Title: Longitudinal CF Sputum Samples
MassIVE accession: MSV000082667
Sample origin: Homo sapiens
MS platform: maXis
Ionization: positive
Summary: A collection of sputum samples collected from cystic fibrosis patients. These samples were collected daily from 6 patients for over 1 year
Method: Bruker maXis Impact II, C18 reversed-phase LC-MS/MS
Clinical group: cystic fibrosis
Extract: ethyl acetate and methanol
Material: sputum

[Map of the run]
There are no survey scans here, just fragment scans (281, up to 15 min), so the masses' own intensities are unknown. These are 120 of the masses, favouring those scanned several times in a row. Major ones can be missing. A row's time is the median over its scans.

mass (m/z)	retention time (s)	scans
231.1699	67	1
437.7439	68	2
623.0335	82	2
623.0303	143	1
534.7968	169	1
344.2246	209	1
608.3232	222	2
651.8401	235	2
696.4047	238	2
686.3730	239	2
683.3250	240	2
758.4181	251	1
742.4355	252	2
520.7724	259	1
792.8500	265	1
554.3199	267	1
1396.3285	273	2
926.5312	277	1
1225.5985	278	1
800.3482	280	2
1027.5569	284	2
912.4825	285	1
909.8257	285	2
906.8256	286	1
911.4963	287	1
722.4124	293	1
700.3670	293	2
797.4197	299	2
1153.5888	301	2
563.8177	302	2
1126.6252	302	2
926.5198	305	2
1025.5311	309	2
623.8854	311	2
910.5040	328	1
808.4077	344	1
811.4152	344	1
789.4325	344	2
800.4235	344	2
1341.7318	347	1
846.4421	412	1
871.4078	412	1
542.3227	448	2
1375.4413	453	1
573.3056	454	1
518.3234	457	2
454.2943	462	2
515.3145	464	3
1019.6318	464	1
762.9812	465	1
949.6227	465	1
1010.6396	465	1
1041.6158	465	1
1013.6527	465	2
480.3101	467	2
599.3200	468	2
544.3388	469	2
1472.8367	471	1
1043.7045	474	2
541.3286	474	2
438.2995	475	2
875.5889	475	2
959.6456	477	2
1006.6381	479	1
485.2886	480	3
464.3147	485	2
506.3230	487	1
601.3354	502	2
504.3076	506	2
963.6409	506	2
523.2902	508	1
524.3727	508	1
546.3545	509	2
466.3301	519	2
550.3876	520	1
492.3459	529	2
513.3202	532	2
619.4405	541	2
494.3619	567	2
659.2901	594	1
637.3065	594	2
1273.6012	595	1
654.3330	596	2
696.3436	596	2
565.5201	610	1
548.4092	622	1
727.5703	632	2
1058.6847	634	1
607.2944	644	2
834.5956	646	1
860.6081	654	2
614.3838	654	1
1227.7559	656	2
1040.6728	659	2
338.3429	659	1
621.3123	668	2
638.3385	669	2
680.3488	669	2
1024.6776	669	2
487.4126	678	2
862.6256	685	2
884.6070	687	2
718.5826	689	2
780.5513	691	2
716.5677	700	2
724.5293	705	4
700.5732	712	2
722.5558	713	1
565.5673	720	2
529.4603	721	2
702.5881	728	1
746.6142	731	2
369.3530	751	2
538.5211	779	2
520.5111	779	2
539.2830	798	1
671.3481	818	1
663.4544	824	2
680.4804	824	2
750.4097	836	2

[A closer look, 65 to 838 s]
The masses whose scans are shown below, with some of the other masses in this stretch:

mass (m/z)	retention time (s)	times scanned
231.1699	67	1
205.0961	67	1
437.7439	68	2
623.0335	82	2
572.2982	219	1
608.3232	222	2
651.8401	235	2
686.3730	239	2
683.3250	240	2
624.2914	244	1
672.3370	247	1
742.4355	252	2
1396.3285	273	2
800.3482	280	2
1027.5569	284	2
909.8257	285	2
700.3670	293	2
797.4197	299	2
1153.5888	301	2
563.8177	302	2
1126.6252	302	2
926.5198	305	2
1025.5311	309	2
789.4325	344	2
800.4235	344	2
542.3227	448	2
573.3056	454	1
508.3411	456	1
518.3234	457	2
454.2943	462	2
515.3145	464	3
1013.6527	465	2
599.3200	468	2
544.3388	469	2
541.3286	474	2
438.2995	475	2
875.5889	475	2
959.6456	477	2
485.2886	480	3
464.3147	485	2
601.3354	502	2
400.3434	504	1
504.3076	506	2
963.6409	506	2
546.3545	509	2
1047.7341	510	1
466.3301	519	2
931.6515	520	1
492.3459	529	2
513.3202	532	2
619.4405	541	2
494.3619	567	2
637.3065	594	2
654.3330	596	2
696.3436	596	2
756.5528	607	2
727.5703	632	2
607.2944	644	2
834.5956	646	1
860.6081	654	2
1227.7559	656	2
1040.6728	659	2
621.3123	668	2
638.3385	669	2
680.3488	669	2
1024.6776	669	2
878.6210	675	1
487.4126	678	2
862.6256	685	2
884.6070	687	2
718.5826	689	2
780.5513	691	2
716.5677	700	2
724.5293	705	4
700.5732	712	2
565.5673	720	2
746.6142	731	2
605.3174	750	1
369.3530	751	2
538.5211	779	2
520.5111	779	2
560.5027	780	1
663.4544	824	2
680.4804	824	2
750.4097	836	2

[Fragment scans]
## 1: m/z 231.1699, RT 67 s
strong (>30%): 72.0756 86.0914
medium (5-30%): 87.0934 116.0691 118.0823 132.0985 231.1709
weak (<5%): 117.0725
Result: Likely formula C11H22N2O3 ([M+H]+, ion C11H23N2O3+). Some main peaks are unassigned, so the spectrum may be mixed.

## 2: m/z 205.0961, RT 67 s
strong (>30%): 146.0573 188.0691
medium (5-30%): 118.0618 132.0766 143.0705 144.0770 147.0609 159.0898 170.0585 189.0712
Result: Mass differences fit NH3 to 188.0691, CH2O2 to 159.0898. Small ions: 143.0705 C7H11O3+. Ranked ion formulas (unconfirmed): C9H14N2NaO2+ 0.21. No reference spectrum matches.

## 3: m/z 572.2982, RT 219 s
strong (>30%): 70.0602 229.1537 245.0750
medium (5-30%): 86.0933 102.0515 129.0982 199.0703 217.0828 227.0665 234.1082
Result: Likely formula C25H41N5O10 ([M+H]+, ion C25H42N5O10+). Confidence 0.94.
Fragment ions:
m/z 234.1082 C8H16N3O5+
m/z 227.0665 C9H11N2O5+
m/z 217.0828 C8H13N2O5+
m/z 199.0703 C6H9N5O3+•

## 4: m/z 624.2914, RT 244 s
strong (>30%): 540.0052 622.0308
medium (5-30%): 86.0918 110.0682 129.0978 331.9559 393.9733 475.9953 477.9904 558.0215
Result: Best ion formula, uncertain: C28H42N5O11+. This scan alone may not settle the call. Some main peaks are unassigned, so the spectrum may be mixed.

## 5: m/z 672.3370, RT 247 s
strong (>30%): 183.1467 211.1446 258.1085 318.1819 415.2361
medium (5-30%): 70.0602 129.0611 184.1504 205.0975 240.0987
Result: Likely formula C32H45N7O9 ([M+H]+, ion C32H46N7O9+). Confidence 0.89. Likely class: Polypeptides.
Fragment ions:
m/z 318.1819 C17H24N3O3+
m/z 258.1085 C10H16N3O5+
m/z 211.1446 C11H19N2O2+
m/z 205.0975 C11H13N2O2+

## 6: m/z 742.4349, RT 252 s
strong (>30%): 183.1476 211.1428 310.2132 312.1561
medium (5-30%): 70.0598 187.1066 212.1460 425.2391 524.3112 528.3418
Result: Likely formula C34H59N7O11 ([M+H]+, ion C34H60N7O11+). Confidence 0.95.
Fragment ions:
m/z 310.2132 C16H28N3O3+
m/z 211.1428 C9H17N5O+•

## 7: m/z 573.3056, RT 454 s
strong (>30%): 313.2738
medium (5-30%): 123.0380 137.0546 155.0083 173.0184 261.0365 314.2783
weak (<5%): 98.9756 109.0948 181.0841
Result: Tentatively the lipid LPI 16:0 (C25H49O12P, [M+H]+). This scan alone may not settle the call. Confidence 0.69.
Fragment ions:
m/z 313.2738 C19H37O3+
m/z 261.0365 C6H14O9P+

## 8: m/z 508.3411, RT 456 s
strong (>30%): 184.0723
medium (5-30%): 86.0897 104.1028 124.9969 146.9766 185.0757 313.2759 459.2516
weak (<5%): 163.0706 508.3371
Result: Likely the lipid LPC 17:1 (C25H50NO7P, [M+H]+). Confidence 0.90.
Fragment ions:
m/z 508.3371 precursor
m/z 313.2759 C22H35N+•

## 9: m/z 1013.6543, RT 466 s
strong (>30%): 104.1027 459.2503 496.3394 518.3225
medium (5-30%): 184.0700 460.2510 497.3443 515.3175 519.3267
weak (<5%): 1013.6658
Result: Composition C48H100N2NaO14P2+; not identified further. Confidence 0.99. Likely class: Glycerophospholipids.

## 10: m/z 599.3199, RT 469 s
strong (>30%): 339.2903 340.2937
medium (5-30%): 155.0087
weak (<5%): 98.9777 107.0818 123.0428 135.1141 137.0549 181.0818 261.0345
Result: Tentatively the lipid LPI 18:1 (C27H51O12P, [M+H]+). This scan alone may not settle the call. Confidence 0.68.
Fragment ions:
m/z 339.2903 C21H39O3+

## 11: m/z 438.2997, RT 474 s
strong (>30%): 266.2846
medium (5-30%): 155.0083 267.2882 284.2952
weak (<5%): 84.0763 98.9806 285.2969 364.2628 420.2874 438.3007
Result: [M+H]+ of LPE O-16:1, C21H44NO6P; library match, given at the level the spectrum supports. Compound class: ether lysophosphatidylethanolamine.
Fragment ions:
m/z 438.3007 precursor
m/z 284.2952 C18H38NO+
m/z 266.2846 C18H36N+

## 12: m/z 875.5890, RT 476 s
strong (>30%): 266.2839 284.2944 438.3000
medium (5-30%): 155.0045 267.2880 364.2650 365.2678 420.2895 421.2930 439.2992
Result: Appears at about the same time as scan 11, and the two masses fit one molecule, C21H44NO6P, as [M+H]+ there and [2M+H]+ here. The ion is then C42H89N2O12P2+.
Fragment ions:
m/z 364.2650 C25H34NO+
m/z 284.2944 C18H38NO+
m/z 266.2839 C18H36N+

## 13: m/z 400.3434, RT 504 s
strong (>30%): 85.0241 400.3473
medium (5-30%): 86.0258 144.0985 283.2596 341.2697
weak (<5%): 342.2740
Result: Composition C23H46NO4+; not identified further. This scan alone may not settle the call. Some main peaks are unassigned, so the spectrum may be mixed.

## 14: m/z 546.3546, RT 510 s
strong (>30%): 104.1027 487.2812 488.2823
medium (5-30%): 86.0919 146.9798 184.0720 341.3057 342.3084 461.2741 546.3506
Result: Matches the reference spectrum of LPC 18:0: C26H54NO7P, ion [M+Na]+. Belongs to lysophosphatidylcholine.
Fragment ions:
m/z 546.3506 precursor
m/z 487.2812 C23H45NaO7P+
m/z 341.3057 C21H41O3+

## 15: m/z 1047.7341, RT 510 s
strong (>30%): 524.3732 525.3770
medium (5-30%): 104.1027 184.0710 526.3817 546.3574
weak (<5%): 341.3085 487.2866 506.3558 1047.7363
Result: Elutes with scan 14, and the two masses fit one molecule, C26H54NO7P, as [M+Na]+ there and [2M+H]+ here. The ion is then C52H109N2O14P2+.

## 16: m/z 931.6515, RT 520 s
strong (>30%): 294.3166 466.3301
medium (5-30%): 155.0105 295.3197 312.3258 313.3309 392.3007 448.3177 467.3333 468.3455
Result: Best ion formula, uncertain: C46H97N2O12P2+. Confidence 0.80.
Fragment ions:
m/z 448.3177 C23H47NO5P+
m/z 392.3007 C20H42NO6+
m/z 312.3258 C20H42NO+
m/z 294.3166 C20H40N+
m/z 155.0105 C3H8O5P+

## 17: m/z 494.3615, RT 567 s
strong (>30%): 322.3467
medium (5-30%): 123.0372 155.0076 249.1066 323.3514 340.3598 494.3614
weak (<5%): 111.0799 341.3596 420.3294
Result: Formula: undetermined. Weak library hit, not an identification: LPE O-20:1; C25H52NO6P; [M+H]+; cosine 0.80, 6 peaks.

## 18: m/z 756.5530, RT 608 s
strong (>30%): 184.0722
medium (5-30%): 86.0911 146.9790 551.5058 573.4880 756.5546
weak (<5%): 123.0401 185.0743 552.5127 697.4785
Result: Best ion formula, uncertain: C42H79NO8P+. This scan alone may not settle the call. Confidence 0.79.
Fragment ions:
m/z 756.5546 precursor
m/z 697.4785 C39H70O8P+
m/z 573.4880 C37H65O4+
m/z 551.5058 C35H67O4+

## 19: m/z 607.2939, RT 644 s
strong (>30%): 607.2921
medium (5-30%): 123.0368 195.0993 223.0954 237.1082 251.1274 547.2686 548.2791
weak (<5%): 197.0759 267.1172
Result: Best ion formula, uncertain: C36H39N4O5+. This scan alone may not settle the call. Confidence 0.78.
Fragment ions:
m/z 607.2921 precursor
m/z 547.2686 C34H35N4O3+
m/z 267.1172 C21H15+
m/z 251.1274 C14H19O4+
m/z 195.0993 C9H13N3O2+•

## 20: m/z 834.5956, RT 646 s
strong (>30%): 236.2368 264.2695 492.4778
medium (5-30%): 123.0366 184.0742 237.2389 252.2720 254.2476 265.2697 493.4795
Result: Likely formula C44H83NO13 ([M+H]+, ion C44H84NO13+). Confidence 0.95. Likely class: Sphingolipids.
Fragment ions:
m/z 492.4778 C32H62NO2+
m/z 264.2695 C18H34N+
m/z 254.2476 C16H32NO+
m/z 236.2368 C16H30N+

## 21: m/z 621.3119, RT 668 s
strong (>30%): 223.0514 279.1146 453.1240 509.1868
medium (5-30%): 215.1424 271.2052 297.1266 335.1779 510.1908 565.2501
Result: Likely formula C33H50O7P2 ([M+H]+, ion C33H51O7P2+). Confidence 0.93. Likely class: Benzene and substituted derivatives.
Fragment ions:
m/z 565.2501 C29H43O7P2+
m/z 509.1868 C25H35O7P2+
m/z 453.1240 C21H27O7P2+
m/z 279.1146 C15H20O3P+
m/z 271.2052 C19H27O+
m/z 223.0514 C11H12O3P+
m/z 215.1424 C15H19O+

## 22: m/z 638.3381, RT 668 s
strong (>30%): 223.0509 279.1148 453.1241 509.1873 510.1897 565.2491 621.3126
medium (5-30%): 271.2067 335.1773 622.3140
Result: Comes out with scan 21, and the two masses fit one molecule, C33H50O7P2, as [M+H]+ there and [M+NH4]+ here. [M+NH4]+ of C33H50O7P2; best candidate, uncertain: CC(C)(C)c1ccc(OP2OCC3(CO2)COP(=O)(Oc2ccc(C(C)(C)C)cc2C(C)(C)C)OC3)c(C(C)(C)C)c1. Confidence 0.53.
Fragment ions:
m/z 621.3126 C33H51O7P2+
m/z 565.2491 C29H43O7P2+
m/z 509.1873 C25H35O7P2+
m/z 453.1241 C21H27O7P2+
m/z 335.1773 C19H28O3P+
m/z 279.1148 C15H20O3P+
m/z 271.2067 C19H27O+
m/z 223.0509 C11H12O3P+
Possible structures for C33H50O7P2 [M+NH4]+ (probability):
CC(C)(C)c1ccc(OP2OCC3(CO2)COP(=O)(Oc2ccc(C(C)(C)C)cc2C(C)(C)C)OC3)c(C(C)(C)C)c1 (0.53)
none of these (0.47)

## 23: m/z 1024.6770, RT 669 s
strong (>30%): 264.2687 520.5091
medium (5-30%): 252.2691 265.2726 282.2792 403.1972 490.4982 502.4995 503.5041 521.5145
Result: Likely formula C52H97NO18 ([M+H]+, ion C52H98NO18+). Confidence 0.94. Likely class: Sphingolipids.
Fragment ions:
m/z 502.4995 C34H64NO+
m/z 490.4982 C33H64NO+
m/z 403.1972 C19H31O9+
m/z 282.2792 C18H36NO+
m/z 264.2687 C18H34N+
m/z 252.2691 C17H34N+
Possible structures for C52H97NO18 [M+H]+ (probability):
CCCCCCCCCCCCCC=CC(O)C(COC1OC(CO)C(OC2OC(CO)C(OC3OC(CO)C(O)C(O)C3O)C(O)C2O)C(O)C1O)NC(=O)CCCCCCCCCCCCCCC (0.29)
iGb3Cer d18:1/16:0, CCCCCCCCCCCCCC=CC(O)C(COC1OC(CO)C(OC2OC(CO)C(O)C(OC3OC(CO)C(O)C(O)C3O)C2O)C(O)C1O)NC(=O)CCCCCCCCCCCCCCC (0.09)
CCCCCCCCCCCCCC=CC(O)C(COC1OC(COC2OC(COC3OC(CO)C(O)C(O)C3O)C(O)C(O)C2O)C(O)C(O)C1O)NC(=O)CCCCCCCCCCCCCCC (0.05)
none of these (0.57)

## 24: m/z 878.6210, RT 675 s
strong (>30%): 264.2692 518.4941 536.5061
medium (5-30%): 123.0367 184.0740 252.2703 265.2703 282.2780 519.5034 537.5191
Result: Tentatively the lipid Hex2Cer 34:1;O3 (C46H87NO14, [M+H]+). Confidence 0.82.
Fragment ions:
m/z 536.5061 C34H66NO3+
m/z 518.4941 C34H64NO2+
m/z 282.2780 C18H36NO+
m/z 264.2692 C18H34N+

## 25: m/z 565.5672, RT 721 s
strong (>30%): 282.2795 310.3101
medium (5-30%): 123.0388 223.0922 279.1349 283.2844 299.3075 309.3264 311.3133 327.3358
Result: Tentatively N-[2-(hexadecanoylamino)ethyl]octadecanamide, CCCCCCCCCCCCCCCCCC(=O)NCCNC(=O)CCCCCCCCCCCCCCC or a related isomer (C36H72N2O2, [M+H]+). This scan alone may not settle the call. Confidence 0.69.
Fragment ions:
m/z 327.3358 C20H43N2O+
m/z 310.3101 C20H40NO+
m/z 309.3264 C20H41N2+
m/z 282.2795 C18H36NO+

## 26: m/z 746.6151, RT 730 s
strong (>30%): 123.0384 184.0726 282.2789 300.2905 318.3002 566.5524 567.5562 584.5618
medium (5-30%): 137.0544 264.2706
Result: Mass differences fit C6H10O5 to 584.5618, C6H12O6 to 566.5524. Formula: undetermined. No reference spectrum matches.

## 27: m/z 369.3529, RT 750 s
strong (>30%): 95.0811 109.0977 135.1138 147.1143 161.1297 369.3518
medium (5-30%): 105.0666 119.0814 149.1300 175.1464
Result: Composition C27H45+; not identified further. This scan alone may not settle the call. Some main peaks are unassigned, so the spectrum may be mixed.

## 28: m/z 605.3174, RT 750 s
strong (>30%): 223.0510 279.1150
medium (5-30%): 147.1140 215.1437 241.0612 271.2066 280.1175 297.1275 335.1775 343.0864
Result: [M+H]+ of C33H50O6P2. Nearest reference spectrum Bis (2,4-di-tert-butylphenyl) pentaerythritol diphosphite, CC(C)(C)c1ccc(OP2OCC3(CO2)COP(Oc2ccc(C(C)(C)C)cc2C(C)(C)C)OC3)c(C(C)(C)C)c1; the fit is partial, so an isomer is as likely.
Fragment ions:
m/z 335.1775 C19H28O3P+
m/z 297.1275 C22H17O+
m/z 279.1150 C15H20O3P+
m/z 271.2066 C19H27O+
m/z 223.0510 C11H12O3P+
m/z 215.1437 C15H19O+

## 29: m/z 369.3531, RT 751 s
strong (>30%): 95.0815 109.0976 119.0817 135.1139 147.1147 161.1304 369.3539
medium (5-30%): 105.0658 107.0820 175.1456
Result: Composition C27H45+; not identified further. Some main peaks are unassigned, so the spectrum may be mixed.

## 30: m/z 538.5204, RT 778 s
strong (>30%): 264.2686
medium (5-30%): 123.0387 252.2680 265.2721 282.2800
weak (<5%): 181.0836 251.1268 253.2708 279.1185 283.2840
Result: Fragments are those of a ceramide. Mass fits Cer 18:1;O2/16:0, C34H67NO3, as [M+H]+.
Fragment ions:
m/z 282.2800 C18H36NO+
m/z 264.2686 C18H34N+
m/z 252.2680 C17H34N+

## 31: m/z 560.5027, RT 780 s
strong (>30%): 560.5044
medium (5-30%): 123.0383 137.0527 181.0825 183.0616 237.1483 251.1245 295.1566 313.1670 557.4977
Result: Comes out with scan 30, and the two masses fit one molecule, C34H67NO3, as [M+H]+ there and [M+Na]+ here. The ion is then C34H67NNaO3+.

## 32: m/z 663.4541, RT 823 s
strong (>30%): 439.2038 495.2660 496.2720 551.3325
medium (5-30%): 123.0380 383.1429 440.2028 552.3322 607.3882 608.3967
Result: [M+H]+ of C42H63O4P; best candidate, uncertain: Tris(2,4-di-tert-butylphenyl)phosphate, CC(C)(C)c1ccc(OP(=O)(Oc2ccc(C(C)(C)C)cc2C(C)(C)C)Oc2ccc(C(C)(C)C)cc2C(C)(C)C)c(C(C)(C)C)c1. Confidence 0.51. Likely class: Organic phosphoric acids and derivatives.
Fragment ions:
m/z 608.3967 C38H57O4P+•
m/z 607.3882 C38H56O4P+
m/z 495.2660 C30H40O4P+
m/z 439.2038 C26H32O4P+
m/z 383.1429 C22H24O4P+
Possible structures for C42H63O4P [M+H]+ (probability):
Tris(2,4-di-tert-butylphenyl)phosphate, CC(C)(C)c1ccc(OP(=O)(Oc2ccc(C(C)(C)C)cc2C(C)(C)C)Oc2ccc(C(C)(C)C)cc2C(C)(C)C)c(C(C)(C)C)c1 (0.51)
none of these (0.49)

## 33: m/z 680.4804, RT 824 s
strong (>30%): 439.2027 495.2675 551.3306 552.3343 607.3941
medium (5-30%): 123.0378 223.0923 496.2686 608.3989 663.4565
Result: Elutes with scan 32, and together they fit one molecule, C42H63O4P, as [M+H]+ there and [M+NH4]+ here. [M+NH4]+ of C42H63O4P; probably Tris(2,4-di-tert-butylphenyl)phosphate, CC(C)(C)c1ccc(OP(=O)(Oc2ccc(C(C)(C)C)cc2C(C)(C)C)Oc2ccc(C(C)(C)C)cc2C(C)(C)C)c(C(C)(C)C)c1 or a near isomer. Confidence 0.81. Likely class: Organic phosphoric acids and derivatives.
Fragment ions:
m/z 663.4565 C42H64O4P+
m/z 607.3941 C38H56O4P+
m/z 552.3343 C34H49O4P+•
m/z 551.3306 C34H48O4P+
m/z 495.2675 C30H40O4P+
m/z 439.2027 C26H32O4P+
Possible structures for C42H63O4P [M+NH4]+ (probability):
Tris(2,4-di-tert-butylphenyl)phosphate, CC(C)(C)c1ccc(OP(=O)(Oc2ccc(C(C)(C)C)cc2C(C)(C)C)Oc2ccc(C(C)(C)C)cc2C(C)(C)C)c(C(C)(C)C)c1 (0.38)
none of these (0.62)

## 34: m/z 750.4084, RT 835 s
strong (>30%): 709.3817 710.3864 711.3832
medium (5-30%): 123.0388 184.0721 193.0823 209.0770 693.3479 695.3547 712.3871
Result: The ion is best explained as C42H53FN9OS+.
Fragment ions:
m/z 710.3864 C40H51FN8OS+•
m/z 709.3817 C40H50FN8OS+
m/z 693.3479 C39H46FN8OS+
m/z 123.0388 C3H8FN2S+

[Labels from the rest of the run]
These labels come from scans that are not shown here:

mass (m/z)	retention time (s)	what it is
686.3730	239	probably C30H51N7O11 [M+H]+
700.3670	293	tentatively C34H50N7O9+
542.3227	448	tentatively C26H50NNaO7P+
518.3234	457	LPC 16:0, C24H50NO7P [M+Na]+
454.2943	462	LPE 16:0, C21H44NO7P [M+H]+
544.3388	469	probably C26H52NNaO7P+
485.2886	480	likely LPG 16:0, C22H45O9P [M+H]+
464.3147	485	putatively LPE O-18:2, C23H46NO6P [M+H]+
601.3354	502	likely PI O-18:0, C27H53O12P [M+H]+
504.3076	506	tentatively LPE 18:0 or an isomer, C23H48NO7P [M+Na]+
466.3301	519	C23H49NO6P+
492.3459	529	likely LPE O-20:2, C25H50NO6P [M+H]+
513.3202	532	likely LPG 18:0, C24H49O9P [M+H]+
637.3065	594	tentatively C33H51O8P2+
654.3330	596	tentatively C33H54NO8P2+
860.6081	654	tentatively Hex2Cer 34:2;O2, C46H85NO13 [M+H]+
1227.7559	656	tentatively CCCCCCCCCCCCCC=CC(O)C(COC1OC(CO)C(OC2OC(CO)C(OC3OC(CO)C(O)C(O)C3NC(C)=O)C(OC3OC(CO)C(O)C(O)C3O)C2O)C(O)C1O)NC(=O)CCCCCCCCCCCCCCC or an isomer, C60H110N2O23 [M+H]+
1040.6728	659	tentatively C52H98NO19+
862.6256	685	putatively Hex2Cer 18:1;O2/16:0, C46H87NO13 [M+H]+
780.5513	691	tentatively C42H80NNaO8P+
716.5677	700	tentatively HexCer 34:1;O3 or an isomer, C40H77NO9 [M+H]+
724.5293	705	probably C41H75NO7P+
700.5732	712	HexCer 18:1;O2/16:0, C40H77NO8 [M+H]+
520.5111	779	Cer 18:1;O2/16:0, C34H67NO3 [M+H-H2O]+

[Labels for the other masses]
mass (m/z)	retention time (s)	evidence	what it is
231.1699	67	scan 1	probably C11H22N2O3 [M+H]+ (the spectrum may be mixed)
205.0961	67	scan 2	unlabelled
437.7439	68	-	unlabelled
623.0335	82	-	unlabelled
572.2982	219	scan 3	probably C25H41N5O10 [M+H]+
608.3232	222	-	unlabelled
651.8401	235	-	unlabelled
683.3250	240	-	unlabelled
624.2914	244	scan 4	tentatively C28H42N5O11+ (the spectrum may be mixed)
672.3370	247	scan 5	probably C32H45N7O9 [M+H]+
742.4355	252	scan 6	probably C34H59N7O11 [M+H]+
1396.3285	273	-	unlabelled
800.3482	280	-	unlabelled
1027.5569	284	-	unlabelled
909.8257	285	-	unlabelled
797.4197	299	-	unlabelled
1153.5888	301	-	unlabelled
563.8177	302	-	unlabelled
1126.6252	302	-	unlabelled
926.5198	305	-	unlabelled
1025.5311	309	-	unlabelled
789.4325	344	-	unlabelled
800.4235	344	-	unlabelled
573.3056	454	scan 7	tentatively LPI 16:0, C25H49O12P [M+H]+
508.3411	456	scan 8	likely LPC 17:1, C25H50NO7P [M+H]+
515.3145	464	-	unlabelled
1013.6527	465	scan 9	C48H100N2NaO14P2+
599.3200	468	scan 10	tentatively LPI 18:1, C27H51O12P [M+H]+
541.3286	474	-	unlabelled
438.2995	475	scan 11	putatively LPE O-16:1, C21H44NO6P [M+H]+
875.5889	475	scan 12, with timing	probably [2M+H]+ of the molecule that gives 438.2995 (putatively LPE O-16:1)
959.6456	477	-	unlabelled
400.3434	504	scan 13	probably C23H46NO4+ (the spectrum may be mixed)
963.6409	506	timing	probably [2M+H]+ of the molecule that gives 504.3076 (tentatively LPE 18:0 or an isomer)
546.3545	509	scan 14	putatively LPC 18:0, C26H54NO7P [M+Na]+
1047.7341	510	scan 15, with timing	probably [2M+H]+ of the molecule that gives 546.3545 (putatively LPC 18:0)
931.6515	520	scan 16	tentatively C46H97N2O12P2+
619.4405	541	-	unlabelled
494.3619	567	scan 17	unlabelled
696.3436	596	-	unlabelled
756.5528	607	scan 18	tentatively C42H79NO8P+
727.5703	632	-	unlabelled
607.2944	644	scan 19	tentatively C36H39N4O5+
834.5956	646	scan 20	probably C44H83NO13 [M+H]+
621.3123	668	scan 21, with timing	probably [M+H]+ of the molecule that gives 638.3385 (C33H50O7P2), usually a lab contaminant
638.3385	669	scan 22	tentatively CC(C)(C)c1ccc(OP2OCC3(CO2)COP(=O)(Oc2ccc(C(C)(C)C)cc2C(C)(C)C)OC3)c(C(C)(C)C)c1, C33H50O7P2 [M+NH4]+, usually a lab contaminant
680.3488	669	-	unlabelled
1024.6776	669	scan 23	probably C52H97NO18 [M+H]+
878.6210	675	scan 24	tentatively Hex2Cer 34:1;O3, C46H87NO14 [M+H]+
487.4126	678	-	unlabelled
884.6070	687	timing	probably [M+Na]+ of the molecule that gives 862.6256 (putatively Hex2Cer 18:1;O2/16:0)
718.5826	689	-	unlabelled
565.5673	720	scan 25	tentatively N-[2-(hexadecanoylamino)ethyl]octadecanamide or an isomer, C36H72N2O2 [M+H]+, usually a lab contaminant
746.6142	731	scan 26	unlabelled
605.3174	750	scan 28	tentatively Bis (2,4-di-tert-butylphenyl) pentaerythritol diphosphite or an isomer, C33H50O6P2 [M+H]+, usually a lab contaminant
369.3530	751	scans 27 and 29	probably C27H45+ (the spectrum may be mixed)
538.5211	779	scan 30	Cer 18:1;O2/16:0, C34H67NO3 [M+H]+
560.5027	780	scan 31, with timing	probably [M+Na]+ of the molecule that gives 538.5211 (Cer 18:1;O2/16:0)
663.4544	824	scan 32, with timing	probably [M+H]+ of the molecule that gives 680.4804 (likely Tris(2,4-di-tert-butylphenyl)phosphate or an isomer), usually a lab contaminant
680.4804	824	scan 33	likely Tris(2,4-di-tert-butylphenyl)phosphate or an isomer, C42H63O4P [M+NH4]+, usually a lab contaminant
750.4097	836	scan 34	C42H53FN9OS+

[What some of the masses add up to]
- At 475 s, 2 masses probably come from one molecule, putatively LPE O-16:1 (C21H44NO6P): 438.2995 [M+H]+ and 875.5889 [2M+H]+.
- At 506 s, 2 masses probably come from one molecule, tentatively LPE 18:0 or an isomer (C23H48NO7P): 504.3076 [M+Na]+ and 963.6409 [2M+H]+.
- At 509 s, 2 masses probably come from one molecule, putatively LPC 18:0 (C26H54NO7P): 546.3545 [M+Na]+ and 1047.7341 [2M+H]+.
- At 669 s, 2 masses probably come from one molecule, tentatively CC(C)(C)c1ccc(OP2OCC3(CO2)COP(=O)(Oc2ccc(C(C)(C)C)cc2C(C)(C)C)OC3)c(C(C)(C)C)c1 (C33H50O7P2), usually a lab contaminant: 638.3385 [M+NH4]+ and 621.3123 [M+H]+.
- At 685 s, 2 masses probably come from one molecule, putatively Hex2Cer 18:1;O2/16:0 (C46H87NO13): 862.6256 [M+H]+ and 884.6070 [M+Na]+.
- At 779 s, 2 masses probably come from one molecule, Cer 18:1;O2/16:0 (C34H67NO3): 538.5211 [M+H]+ and 560.5027 [M+Na]+.
- At 824 s, 2 masses probably come from one molecule, likely Tris(2,4-di-tert-butylphenyl)phosphate or an isomer (C42H63O4P), usually a lab contaminant: 680.4804 [M+NH4]+ and 663.4544 [M+H]+.